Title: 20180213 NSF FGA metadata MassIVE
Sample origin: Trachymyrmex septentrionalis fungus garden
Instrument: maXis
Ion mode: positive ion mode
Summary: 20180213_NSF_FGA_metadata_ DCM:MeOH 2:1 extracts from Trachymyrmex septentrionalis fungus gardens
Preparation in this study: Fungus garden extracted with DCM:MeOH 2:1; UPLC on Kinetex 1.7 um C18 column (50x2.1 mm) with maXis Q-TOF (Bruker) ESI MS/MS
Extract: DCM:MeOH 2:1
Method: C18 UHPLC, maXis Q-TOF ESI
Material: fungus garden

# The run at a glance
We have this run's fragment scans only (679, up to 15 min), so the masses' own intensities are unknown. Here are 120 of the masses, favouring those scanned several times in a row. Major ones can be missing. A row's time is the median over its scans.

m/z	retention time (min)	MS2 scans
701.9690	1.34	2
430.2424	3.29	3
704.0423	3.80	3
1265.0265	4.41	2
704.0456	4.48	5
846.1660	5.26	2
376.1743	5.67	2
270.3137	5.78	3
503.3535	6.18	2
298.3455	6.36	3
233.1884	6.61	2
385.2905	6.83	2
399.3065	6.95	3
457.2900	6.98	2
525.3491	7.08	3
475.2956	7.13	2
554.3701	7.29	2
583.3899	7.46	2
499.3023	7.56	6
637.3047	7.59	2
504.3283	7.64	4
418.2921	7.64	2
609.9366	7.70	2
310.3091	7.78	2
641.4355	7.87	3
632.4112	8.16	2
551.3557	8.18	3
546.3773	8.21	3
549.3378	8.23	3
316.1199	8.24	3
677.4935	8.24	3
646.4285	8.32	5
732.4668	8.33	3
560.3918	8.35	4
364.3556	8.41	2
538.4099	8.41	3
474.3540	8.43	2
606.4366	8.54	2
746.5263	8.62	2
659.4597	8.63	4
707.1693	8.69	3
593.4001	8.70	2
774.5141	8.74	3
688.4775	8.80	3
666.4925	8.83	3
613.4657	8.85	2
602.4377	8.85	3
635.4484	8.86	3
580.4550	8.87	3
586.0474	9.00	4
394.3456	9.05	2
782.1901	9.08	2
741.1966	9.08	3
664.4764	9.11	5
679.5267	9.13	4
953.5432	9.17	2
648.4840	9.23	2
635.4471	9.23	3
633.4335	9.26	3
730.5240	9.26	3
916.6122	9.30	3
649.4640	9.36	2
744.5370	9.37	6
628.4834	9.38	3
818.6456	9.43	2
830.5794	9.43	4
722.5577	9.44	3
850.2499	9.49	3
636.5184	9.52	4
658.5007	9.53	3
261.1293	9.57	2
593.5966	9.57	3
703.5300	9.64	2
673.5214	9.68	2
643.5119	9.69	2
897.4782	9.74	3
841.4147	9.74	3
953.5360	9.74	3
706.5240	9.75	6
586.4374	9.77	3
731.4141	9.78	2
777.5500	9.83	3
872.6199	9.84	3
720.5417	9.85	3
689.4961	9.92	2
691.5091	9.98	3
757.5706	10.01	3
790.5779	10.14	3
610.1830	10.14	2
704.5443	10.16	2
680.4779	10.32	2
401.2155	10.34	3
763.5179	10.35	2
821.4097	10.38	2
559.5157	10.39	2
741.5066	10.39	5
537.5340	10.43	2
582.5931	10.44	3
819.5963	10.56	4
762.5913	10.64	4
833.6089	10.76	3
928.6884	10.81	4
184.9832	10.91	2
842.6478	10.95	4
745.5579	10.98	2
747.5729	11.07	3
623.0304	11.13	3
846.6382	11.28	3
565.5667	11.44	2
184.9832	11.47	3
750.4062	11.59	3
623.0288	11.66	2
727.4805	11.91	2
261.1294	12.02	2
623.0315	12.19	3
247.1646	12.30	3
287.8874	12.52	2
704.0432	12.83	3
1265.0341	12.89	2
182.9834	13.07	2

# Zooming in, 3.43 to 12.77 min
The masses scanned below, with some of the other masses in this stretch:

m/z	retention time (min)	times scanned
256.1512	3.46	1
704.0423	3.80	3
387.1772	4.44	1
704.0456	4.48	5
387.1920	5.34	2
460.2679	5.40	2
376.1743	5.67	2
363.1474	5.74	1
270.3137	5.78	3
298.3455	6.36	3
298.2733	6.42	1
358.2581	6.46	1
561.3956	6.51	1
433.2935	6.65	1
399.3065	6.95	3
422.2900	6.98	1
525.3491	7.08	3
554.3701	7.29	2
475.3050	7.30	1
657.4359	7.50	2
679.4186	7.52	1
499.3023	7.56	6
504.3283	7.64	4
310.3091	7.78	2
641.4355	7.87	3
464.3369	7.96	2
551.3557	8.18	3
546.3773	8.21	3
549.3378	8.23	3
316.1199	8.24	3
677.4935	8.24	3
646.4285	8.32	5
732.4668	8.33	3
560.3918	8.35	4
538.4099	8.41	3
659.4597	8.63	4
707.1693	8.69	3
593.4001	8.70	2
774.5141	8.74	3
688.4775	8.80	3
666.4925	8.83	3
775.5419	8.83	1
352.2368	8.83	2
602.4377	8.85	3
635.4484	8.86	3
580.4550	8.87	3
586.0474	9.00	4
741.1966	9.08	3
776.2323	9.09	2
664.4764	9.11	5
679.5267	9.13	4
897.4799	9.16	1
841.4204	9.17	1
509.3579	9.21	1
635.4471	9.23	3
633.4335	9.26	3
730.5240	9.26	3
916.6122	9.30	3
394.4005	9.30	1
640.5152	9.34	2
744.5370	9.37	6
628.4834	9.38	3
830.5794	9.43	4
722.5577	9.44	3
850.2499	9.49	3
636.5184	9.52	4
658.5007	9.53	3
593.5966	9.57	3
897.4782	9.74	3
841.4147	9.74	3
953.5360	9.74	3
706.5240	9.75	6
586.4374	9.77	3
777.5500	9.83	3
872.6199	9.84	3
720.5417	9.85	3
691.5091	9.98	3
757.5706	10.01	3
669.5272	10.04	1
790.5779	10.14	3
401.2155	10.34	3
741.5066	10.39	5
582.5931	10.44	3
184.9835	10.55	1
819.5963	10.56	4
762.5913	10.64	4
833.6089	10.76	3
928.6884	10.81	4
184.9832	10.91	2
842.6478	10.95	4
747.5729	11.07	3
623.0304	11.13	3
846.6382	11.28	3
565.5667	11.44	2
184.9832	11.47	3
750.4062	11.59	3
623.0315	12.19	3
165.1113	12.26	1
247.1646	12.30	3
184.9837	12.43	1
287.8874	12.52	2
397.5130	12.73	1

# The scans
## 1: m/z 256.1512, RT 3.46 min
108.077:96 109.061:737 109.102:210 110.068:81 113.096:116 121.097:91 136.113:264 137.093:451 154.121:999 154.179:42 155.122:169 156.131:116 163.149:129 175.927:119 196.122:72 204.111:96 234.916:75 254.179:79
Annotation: No formula scored well. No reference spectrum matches.

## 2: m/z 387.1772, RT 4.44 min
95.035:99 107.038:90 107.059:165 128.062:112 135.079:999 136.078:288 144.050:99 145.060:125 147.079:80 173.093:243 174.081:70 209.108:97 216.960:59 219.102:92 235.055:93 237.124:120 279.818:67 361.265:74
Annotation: Best ion formula, uncertain: C20H28NaO6+. Another ion of the same compound would help confirm this. Confidence 0.56.
Peaks: 237.124 C15H18NaO+ | 235.055 C10H12NaO5+ | 219.102 C13H15O3+ | 173.093 C10H14NaO+ | 135.079 C7H12NaO+ | 95.035 C2H7O4+

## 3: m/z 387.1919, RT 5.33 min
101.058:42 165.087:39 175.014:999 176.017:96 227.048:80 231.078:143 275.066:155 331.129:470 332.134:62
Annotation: Best ion formula, uncertain: C19H32O6P+. Confidence 0.66.
Ranked candidates for C19H31O6P [M+H]+: 18% CC(C)(C)c1ccc(OP2(=O)OCC(CO)(CO)CO2)c(C(C)(C)C)c1 (in silico) | 82% none of these
Peaks: 331.129 C15H24O6P+ (loss of C4H8) | 275.066 C11H16O6P+ | 231.078 C10H16O4P+ | 227.048 C10H12O4P+ | 175.014 C6H8O4P+ | 101.058 C5H9O2+

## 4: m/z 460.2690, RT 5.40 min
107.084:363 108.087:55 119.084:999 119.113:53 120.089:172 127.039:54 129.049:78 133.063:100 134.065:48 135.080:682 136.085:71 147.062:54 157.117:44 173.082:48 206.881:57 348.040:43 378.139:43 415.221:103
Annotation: Ion formula C26H38NO6+; adduct and structure open. A better scan would help confirm this. Confidence 0.96.
Peaks: 135.080 C9H11O+ | 127.039 C6H7O3+ | 119.084 C9H11+ | 107.084 C8H11+

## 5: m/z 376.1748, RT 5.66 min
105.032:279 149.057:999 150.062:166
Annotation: Ion formula C20H26NO6+; adduct and structure open. A better scan would help confirm this. Some main peaks are unassigned, so the spectrum may be mixed.

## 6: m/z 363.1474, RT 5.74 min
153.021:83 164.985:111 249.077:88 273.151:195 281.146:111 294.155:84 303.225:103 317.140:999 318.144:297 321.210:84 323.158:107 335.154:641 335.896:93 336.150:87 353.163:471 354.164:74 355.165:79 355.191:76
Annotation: Losses from the precursor: CO to 335.154, CH2O2 to 317.140. No formula scored well. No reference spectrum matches.

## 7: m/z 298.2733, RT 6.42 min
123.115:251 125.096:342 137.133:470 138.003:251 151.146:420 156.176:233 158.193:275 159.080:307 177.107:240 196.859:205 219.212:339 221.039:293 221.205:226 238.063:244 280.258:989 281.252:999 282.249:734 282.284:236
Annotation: Ion formula C18H36NO2+; adduct and structure open.

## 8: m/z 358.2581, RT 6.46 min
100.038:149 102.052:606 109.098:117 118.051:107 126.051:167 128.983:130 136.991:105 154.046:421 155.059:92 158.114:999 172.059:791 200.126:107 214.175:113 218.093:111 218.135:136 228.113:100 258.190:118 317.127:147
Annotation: Best ion formula, uncertain: C19H36NO5+. A better scan would help confirm this. Some main peaks are unassigned, so the spectrum may be mixed.

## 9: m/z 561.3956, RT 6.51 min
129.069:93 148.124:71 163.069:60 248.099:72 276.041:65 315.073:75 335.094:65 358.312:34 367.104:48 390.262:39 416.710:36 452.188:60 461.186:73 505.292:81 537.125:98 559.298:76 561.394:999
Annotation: Best ion formula, uncertain: C28H58NaO9+. Another ion of the same compound would help confirm this.

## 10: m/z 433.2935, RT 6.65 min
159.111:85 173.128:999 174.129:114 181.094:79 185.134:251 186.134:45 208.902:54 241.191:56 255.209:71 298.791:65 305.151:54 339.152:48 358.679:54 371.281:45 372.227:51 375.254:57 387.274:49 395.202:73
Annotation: Best ion formula, uncertain: C26H41O5+. Some main peaks are unassigned, so the spectrum may be mixed.

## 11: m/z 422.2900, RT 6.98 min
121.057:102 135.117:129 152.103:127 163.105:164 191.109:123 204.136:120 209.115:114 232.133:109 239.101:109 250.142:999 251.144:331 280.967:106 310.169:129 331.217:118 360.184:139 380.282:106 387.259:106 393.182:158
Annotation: Best ion formula, uncertain: C24H40NO5+.

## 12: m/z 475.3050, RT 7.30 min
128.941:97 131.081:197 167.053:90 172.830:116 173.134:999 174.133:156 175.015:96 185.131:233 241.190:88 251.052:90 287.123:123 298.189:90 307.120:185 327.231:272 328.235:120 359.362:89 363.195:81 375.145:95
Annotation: Best ion formula, uncertain: C28H43O6+. Another ion of the same compound would help confirm this.

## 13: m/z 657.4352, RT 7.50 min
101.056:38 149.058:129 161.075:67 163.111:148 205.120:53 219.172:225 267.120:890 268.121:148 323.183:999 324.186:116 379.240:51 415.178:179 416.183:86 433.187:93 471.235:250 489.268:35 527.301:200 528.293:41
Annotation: Tentatively CC(C)(C)c1cc(CCC(=O)OCC(CO)(CO)COC(=O)CCc2cc(C(C)(C)C)c(O)c(C(C)(C)C)c2)cc(C(C)(C)C)c1O (C39H60O8, [M+H]+). Confidence 0.63. Likely class: Benzene and substituted derivatives.
Ranked candidates for C39H60O8 [M+H]+: 63% CC(C)(C)c1cc(CCC(=O)OCC(CO)(CO)COC(=O)CCc2cc(C(C)(C)C)c(O)c(C(C)(C)C)c2)cc(C(C)(C)C)c1O | 7% CC(C)(C)c1cc(CCC(=O)OCC(C)(COC(=O)CCc2cc(C(C)(C)C)c(O)c(C(C)(C)C)c2)C(O)O)cc(C(C)(C)C)c1O | 30% none of these
Peaks: 527.301 C31H43O7+ | 471.235 C27H35O7+ | 433.187 C23H29O8+ | 323.183 C18H27O5+ | 267.120 C14H19O5+ | 219.172 C15H23O+ | 205.120 C13H17O2+ | 163.111 C11H15O+

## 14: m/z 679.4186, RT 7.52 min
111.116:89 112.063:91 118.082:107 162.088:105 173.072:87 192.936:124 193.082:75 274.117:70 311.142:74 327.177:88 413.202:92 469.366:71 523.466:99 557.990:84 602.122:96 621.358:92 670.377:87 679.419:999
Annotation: Appears at about the same time as scan 13, and the two masses fit one molecule, C39H60O8, as [M+H]+ there and [M+Na]+ here. That would make the ion C39H60NaO8+.

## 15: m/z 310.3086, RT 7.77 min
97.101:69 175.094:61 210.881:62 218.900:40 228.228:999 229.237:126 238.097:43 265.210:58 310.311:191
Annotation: Ion formula C20H40NO+; adduct and structure open. A better scan would help confirm this. Some main peaks are unassigned, so the spectrum may be mixed.

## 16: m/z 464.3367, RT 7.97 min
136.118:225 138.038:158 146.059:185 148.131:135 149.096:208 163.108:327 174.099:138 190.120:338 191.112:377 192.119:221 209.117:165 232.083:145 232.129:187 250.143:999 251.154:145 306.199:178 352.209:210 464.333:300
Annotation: Best ion formula, uncertain: C27H46NO5+. A better scan would help confirm this.

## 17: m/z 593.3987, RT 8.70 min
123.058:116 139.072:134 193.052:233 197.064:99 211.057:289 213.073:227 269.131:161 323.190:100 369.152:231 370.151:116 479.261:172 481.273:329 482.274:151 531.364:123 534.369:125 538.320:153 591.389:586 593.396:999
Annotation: Best ion formula, uncertain: C32H58NaO8+. A better scan would help confirm this.

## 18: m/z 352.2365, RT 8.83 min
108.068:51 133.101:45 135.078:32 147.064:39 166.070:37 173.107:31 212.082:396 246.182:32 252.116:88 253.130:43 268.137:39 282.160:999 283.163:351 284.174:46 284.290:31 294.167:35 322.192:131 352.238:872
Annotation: Tentatively CCC(C)(C)c1cc(-n2nc3ccccc3n2)c(O)c(C(C)(C)CC)c1 or a related isomer (C22H29N3O, [M+H]+). Confidence 0.68. Likely class: Azoles.
Ranked candidates for C22H29N3O [M+H]+: 32% CCC(C)(C)c1cc(-n2nc3ccccc3n2)c(O)c(C(C)(C)CC)c1 | 68% none of these
Peaks: 352.238 precursor | 322.192 C20H24N3O+ (loss of C2H6) | 284.174 C17H22N3O+ (loss of C5H8) | 282.160 C17H20N3O+ (loss of C5H10) | 212.082 C12H10N3O+ | 133.101 C10H13+

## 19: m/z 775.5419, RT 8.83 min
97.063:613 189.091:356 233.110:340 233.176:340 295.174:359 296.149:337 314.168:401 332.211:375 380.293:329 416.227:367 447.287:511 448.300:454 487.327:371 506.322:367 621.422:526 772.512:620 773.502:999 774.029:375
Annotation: Best ion formula, uncertain: C42H80O10P+. A better scan would help confirm this.

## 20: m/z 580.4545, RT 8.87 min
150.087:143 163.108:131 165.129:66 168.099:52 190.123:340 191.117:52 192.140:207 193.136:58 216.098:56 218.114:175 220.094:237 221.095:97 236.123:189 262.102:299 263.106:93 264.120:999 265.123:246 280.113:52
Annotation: Best ion formula, uncertain: C34H62NO6+. Another ion of the same compound would help confirm this.

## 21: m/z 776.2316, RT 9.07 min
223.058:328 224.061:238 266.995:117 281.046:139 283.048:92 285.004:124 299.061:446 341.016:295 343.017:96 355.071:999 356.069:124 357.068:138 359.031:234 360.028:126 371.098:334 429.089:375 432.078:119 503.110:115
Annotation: Likely siloxane background ion. A better scan would help confirm this. Confidence 0.93.

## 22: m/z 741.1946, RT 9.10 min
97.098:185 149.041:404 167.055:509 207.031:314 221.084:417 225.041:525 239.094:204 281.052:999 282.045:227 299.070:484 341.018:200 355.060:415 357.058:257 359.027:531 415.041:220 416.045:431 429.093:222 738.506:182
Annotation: Likely siloxane background ion. A better scan would help confirm this. Confidence 0.93.

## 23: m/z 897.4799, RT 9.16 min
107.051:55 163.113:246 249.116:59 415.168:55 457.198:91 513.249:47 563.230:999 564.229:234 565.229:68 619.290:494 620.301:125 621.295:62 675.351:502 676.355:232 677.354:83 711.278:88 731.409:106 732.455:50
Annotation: Best ion formula, uncertain: C53H69O12+. Confidence 0.57.
Ranked candidates for C53H68O12 [M+H]+: 14% CC(C)(C)c1cc(CCC(=O)OCC(COC(=O)CCc2ccc(O)cc2)(COC(=O)CCc2ccc(O)cc2)COC(=O)CCc2cc(C(C)(C)C)c(O)c(C(C)(C)C)c2)ccc1O (in silico) | 86% none of these
Peaks: 711.278 C41H43O11+ | 675.351 C40H51O9+ | 619.290 C36H43O9+ | 565.229 C28H37O12+ | 563.230 C32H35O9+ | 513.249 C29H37O8+ | 415.168 C30H23O2+

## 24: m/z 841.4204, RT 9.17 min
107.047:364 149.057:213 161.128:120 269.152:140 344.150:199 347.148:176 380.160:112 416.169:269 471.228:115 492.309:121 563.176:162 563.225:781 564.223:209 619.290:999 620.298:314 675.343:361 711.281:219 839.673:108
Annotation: Tentatively CC(C)(C)c1cc(CCC(=O)OCC(COC(=O)CCc2ccc(O)cc2)(COC(=O)CCc2ccc(O)cc2)COC(=O)CCc2ccc(O)cc2)cc(C(C)(C)C)c1O (C49H60O12, [M+H]+). A better scan would help confirm this. Confidence 0.54.
Ranked candidates for C49H60O12 [M+H]+: 54% CC(C)(C)c1cc(CCC(=O)OCC(COC(=O)CCc2ccc(O)cc2)(COC(=O)CCc2ccc(O)cc2)COC(=O)CCc2ccc(O)cc2)cc(C(C)(C)C)c1O | 46% none of these
Peaks: 711.281 C41H43O11+ | 675.343 C47H47O4+ | 619.290 C36H43O9+ | 563.225 C32H35O9+ | 471.228 C34H31O2+ | 347.148 C19H23O6+ | 269.152 C18H21O2+

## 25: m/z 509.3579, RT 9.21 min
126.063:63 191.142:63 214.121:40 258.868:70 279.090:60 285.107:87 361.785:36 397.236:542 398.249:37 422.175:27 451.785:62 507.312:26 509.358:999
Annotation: Ranked ion formulas (unconfirmed): C26H54O7P+, score 0.28; C28H49N2O6+, score 0.10. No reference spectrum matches.

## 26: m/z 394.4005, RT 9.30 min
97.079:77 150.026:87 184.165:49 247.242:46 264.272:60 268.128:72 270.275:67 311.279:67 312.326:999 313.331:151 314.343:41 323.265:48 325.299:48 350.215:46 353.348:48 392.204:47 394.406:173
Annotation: Best ion formula, uncertain: C26H52NO+. A better scan would help confirm this. Confidence 0.73.
Ranked candidates for C26H51NO [M+H]+: 22% N-octyloctadec-9-enamide, CCCCCCCCC=CCCCCCCCC(=O)NCCCCCCCC | 7% N-butyldocos-13-enamide, CCCCCCCCC=CCCCCCCCCCCCC(=O)NCCCC | 5% N,N-dibutyloctadec-9-enamide, CCCCCCCCC=CCCCCCCCC(=O)N(CCCC)CCCC | 66% none of these
Peaks: 394.406 precursor | 314.343 C20H44NO+ (loss of C6H8) | 312.326 C20H42NO+ (loss of C6H10)

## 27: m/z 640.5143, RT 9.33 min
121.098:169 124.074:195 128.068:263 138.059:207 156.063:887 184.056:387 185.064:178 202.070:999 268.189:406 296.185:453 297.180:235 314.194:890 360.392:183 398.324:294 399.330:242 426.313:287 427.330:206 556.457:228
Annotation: Best ion formula, uncertain: C37H70NO7+. Confidence 0.87.
Peaks: 556.457 C32H62NO6+ (loss of C5H8O) | 398.324 C23H44NO4+ | 314.194 C16H28NO5+ | 296.185 C16H26NO4+ | 268.189 C15H26NO3+ | 202.070 C8H12NO5+ | 185.064 C5H13O7+

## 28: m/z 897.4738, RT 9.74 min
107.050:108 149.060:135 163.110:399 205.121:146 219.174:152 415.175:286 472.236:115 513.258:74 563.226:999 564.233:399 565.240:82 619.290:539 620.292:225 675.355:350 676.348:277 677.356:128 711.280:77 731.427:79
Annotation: Best ion formula, uncertain: C53H69O12+. Confidence 0.57.
Ranked candidates for C53H68O12 [M+H]+: 14% CC(C)(C)c1cc(CCC(=O)OCC(COC(=O)CCc2ccc(O)cc2)(COC(=O)CCc2ccc(O)cc2)COC(=O)CCc2cc(C(C)(C)C)c(O)c(C(C)(C)C)c2)ccc1O (in silico) | 86% none of these
Peaks: 731.427 C48H59O6+ | 711.280 C41H43O11+ | 677.356 C36H53O12+ | 675.355 C40H51O9+ | 619.290 C36H43O9+ | 563.226 C32H35O9+ | 513.258 C33H37O5+ | 415.175 C23H27O7+ | 219.174 C15H23O+ | 205.121 C13H17O2+ | 163.110 C11H15O+ | 149.060 C9H9O2+

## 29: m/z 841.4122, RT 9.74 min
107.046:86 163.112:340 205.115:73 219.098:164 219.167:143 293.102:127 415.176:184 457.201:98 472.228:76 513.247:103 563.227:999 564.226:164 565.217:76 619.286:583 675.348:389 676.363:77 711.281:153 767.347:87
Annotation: Tentatively CC(C)(C)c1cc(CCC(=O)OCC(COC(=O)CCc2ccc(O)cc2)(COC(=O)CCc2ccc(O)cc2)COC(=O)CCc2ccc(O)cc2)cc(C(C)(C)C)c1O (C49H60O12, [M+H]+). Confidence 0.59. Likely class: Carboxylic acids and derivatives. A better scan would help confirm this.
Ranked candidates for C49H60O12 [M+H]+: 59% CC(C)(C)c1cc(CCC(=O)OCC(COC(=O)CCc2ccc(O)cc2)(COC(=O)CCc2ccc(O)cc2)COC(=O)CCc2ccc(O)cc2)cc(C(C)(C)C)c1O | 41% none of these
Peaks: 767.347 C45H51O11+ (loss of C4H10O) | 711.281 C41H43O11+ | 619.286 C36H43O9+ | 565.217 C35H33O7+ | 563.227 C32H35O9+ | 513.247 C29H37O8+ | 457.201 C29H29O5+ | 415.176 C23H27O7+ | 293.102 C15H17O6+ | 163.112 C11H15O+

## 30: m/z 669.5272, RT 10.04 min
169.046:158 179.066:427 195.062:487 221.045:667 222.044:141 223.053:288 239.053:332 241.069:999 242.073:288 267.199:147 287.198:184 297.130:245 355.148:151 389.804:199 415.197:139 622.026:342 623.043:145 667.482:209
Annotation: Best ion formula, uncertain: C39H73O8+. A better scan would help confirm this.

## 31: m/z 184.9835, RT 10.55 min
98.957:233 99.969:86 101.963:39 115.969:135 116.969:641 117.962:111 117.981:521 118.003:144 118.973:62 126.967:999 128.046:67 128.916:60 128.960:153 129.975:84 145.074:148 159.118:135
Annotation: Likely inorganic or metal-containing ion. Confidence 0.80.

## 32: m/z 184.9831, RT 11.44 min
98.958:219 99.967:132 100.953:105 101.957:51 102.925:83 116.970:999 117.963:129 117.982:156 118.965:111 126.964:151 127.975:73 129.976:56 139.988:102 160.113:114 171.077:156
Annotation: Likely inorganic or metal-containing ion. Confidence 0.80.

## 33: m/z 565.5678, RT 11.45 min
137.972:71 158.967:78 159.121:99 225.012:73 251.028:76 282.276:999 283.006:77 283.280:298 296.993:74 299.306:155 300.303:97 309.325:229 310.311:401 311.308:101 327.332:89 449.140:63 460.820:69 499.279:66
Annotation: Ion formula C36H73N2O2+; adduct and structure open. A better scan would help confirm this. Some main peaks are unassigned, so the spectrum may be mixed.

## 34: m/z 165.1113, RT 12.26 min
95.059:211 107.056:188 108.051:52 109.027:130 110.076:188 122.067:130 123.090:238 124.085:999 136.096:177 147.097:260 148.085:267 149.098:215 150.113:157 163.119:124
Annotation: Losses from the precursor: NH3 to 148.085. Fragments with one fitting formula: 136.096 C5H14NO3+. No formula scored well. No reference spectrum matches.

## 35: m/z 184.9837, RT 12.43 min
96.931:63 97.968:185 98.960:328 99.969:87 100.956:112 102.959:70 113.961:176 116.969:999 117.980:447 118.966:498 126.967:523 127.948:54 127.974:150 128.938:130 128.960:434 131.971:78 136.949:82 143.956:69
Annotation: Likely inorganic or metal-containing ion. Confidence 0.80.

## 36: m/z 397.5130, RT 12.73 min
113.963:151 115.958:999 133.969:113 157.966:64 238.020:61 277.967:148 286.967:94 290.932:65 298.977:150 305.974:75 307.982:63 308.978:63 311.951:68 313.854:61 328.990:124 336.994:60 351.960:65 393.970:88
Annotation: Likely inorganic or metal-containing ion. A better scan would help confirm this. Confidence 0.78.

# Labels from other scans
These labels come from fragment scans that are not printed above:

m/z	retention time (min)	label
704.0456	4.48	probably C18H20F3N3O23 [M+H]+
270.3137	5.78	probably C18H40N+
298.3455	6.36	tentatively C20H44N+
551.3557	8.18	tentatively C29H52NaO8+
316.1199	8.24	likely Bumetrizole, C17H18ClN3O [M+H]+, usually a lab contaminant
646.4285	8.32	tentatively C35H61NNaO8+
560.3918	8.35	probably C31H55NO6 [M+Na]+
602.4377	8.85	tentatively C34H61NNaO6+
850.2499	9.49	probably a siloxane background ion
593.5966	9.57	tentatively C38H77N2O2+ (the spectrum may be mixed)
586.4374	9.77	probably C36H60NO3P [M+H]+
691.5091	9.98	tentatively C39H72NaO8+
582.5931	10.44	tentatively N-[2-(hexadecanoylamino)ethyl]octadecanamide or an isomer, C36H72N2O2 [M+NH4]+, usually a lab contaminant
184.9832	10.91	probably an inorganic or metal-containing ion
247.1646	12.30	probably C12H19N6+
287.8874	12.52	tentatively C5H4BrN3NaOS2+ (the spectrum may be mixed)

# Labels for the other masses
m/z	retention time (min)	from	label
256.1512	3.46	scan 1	unassigned
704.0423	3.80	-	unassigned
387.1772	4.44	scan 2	tentatively C20H28NaO6+
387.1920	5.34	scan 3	tentatively C19H32O6P+
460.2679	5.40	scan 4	probably C26H38NO6+
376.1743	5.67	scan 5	probably C20H26NO6+ (the spectrum may be mixed)
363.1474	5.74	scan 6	unassigned
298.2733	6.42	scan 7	probably C18H36NO2+
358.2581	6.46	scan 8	tentatively C19H36NO5+ (the spectrum may be mixed)
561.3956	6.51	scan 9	tentatively C28H58NaO9+
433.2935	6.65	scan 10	tentatively C26H41O5+ (the spectrum may be mixed)
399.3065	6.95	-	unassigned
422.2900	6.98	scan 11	tentatively C24H40NO5+
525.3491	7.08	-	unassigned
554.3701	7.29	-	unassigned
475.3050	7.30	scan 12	tentatively C28H43O6+
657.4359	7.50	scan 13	tentatively CC(C)(C)c1cc(CCC(=O)OCC(CO)(CO)COC(=O)CCc2cc(C(C)(C)C)c(O)c(C(C)(C)C)c2)cc(C(C)(C)C)c1O, C39H60O8 [M+H]+, usually a lab contaminant
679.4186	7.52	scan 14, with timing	probably [M+Na]+ of the molecule that gives 657.4359 (C39H60O8), usually a lab contaminant
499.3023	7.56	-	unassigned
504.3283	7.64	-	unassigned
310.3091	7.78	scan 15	probably C20H40NO+ (the spectrum may be mixed)
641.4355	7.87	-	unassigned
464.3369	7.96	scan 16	tentatively C27H46NO5+
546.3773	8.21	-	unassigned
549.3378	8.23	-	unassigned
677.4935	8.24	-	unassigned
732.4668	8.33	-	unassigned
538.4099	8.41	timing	probably [M+H]+ of the molecule that gives 560.3918 (C31H55NO6)
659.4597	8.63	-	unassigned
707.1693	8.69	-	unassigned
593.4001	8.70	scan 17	tentatively C32H58NaO8+
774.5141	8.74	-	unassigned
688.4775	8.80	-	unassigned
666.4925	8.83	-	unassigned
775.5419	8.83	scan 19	tentatively C42H80O10P+
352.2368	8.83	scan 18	tentatively CCC(C)(C)c1cc(-n2nc3ccccc3n2)c(O)c(C(C)(C)CC)c1 or an isomer, C22H29N3O [M+H]+, usually a lab contaminant
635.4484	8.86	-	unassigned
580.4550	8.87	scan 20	tentatively C34H62NO6+
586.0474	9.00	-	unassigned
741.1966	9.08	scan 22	probably a siloxane background ion
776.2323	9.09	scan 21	probably a siloxane background ion
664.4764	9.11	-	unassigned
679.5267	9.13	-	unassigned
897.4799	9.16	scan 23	tentatively C53H69O12+
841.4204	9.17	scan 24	tentatively CC(C)(C)c1cc(CCC(=O)OCC(COC(=O)CCc2ccc(O)cc2)(COC(=O)CCc2ccc(O)cc2)COC(=O)CCc2ccc(O)cc2)cc(C(C)(C)C)c1O, C49H60O12 [M+H]+, usually a lab contaminant
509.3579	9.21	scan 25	unassigned
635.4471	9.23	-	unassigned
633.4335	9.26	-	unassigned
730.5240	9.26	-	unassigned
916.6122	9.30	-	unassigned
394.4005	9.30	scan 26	tentatively C26H52NO+
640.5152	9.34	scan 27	tentatively C37H70NO7+
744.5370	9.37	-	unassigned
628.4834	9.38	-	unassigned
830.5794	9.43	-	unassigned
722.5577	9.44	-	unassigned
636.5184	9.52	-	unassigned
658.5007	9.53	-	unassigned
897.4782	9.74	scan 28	tentatively C53H69O12+
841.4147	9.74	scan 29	tentatively CC(C)(C)c1cc(CCC(=O)OCC(COC(=O)CCc2ccc(O)cc2)(COC(=O)CCc2ccc(O)cc2)COC(=O)CCc2ccc(O)cc2)cc(C(C)(C)C)c1O, C49H60O12 [M+H]+, usually a lab contaminant
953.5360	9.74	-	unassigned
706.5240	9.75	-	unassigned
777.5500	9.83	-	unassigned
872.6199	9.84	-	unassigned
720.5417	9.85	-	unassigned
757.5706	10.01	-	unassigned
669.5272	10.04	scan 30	tentatively C39H73O8+
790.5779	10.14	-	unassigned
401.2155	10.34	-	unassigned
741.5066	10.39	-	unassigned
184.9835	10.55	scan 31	probably an inorganic or metal-containing ion
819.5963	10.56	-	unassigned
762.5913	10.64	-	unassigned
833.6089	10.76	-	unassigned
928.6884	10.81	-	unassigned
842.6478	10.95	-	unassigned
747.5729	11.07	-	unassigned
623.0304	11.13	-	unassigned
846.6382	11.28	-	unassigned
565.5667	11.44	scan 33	probably C36H73N2O2+ (the spectrum may be mixed)
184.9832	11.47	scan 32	probably an inorganic or metal-containing ion
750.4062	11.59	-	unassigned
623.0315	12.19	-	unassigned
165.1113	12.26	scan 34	unassigned
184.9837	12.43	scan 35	probably an inorganic or metal-containing ion
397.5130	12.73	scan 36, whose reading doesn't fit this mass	unassigned

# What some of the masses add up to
- At 7.50 min, 2 masses probably come from one molecule, tentatively CC(C)(C)c1cc(CCC(=O)OCC(CO)(CO)COC(=O)CCc2cc(C(C)(C)C)c(O)c(C(C)(C)C)c2)cc(C(C)(C)C)c1O (C39H60O8), usually a lab contaminant: 657.4359 [M+H]+ and 679.4186 [M+Na]+.
- At 8.35 min, 2 masses probably come from one molecule, C31H55NO6: 560.3918 [M+Na]+ and 538.4099 [M+H]+.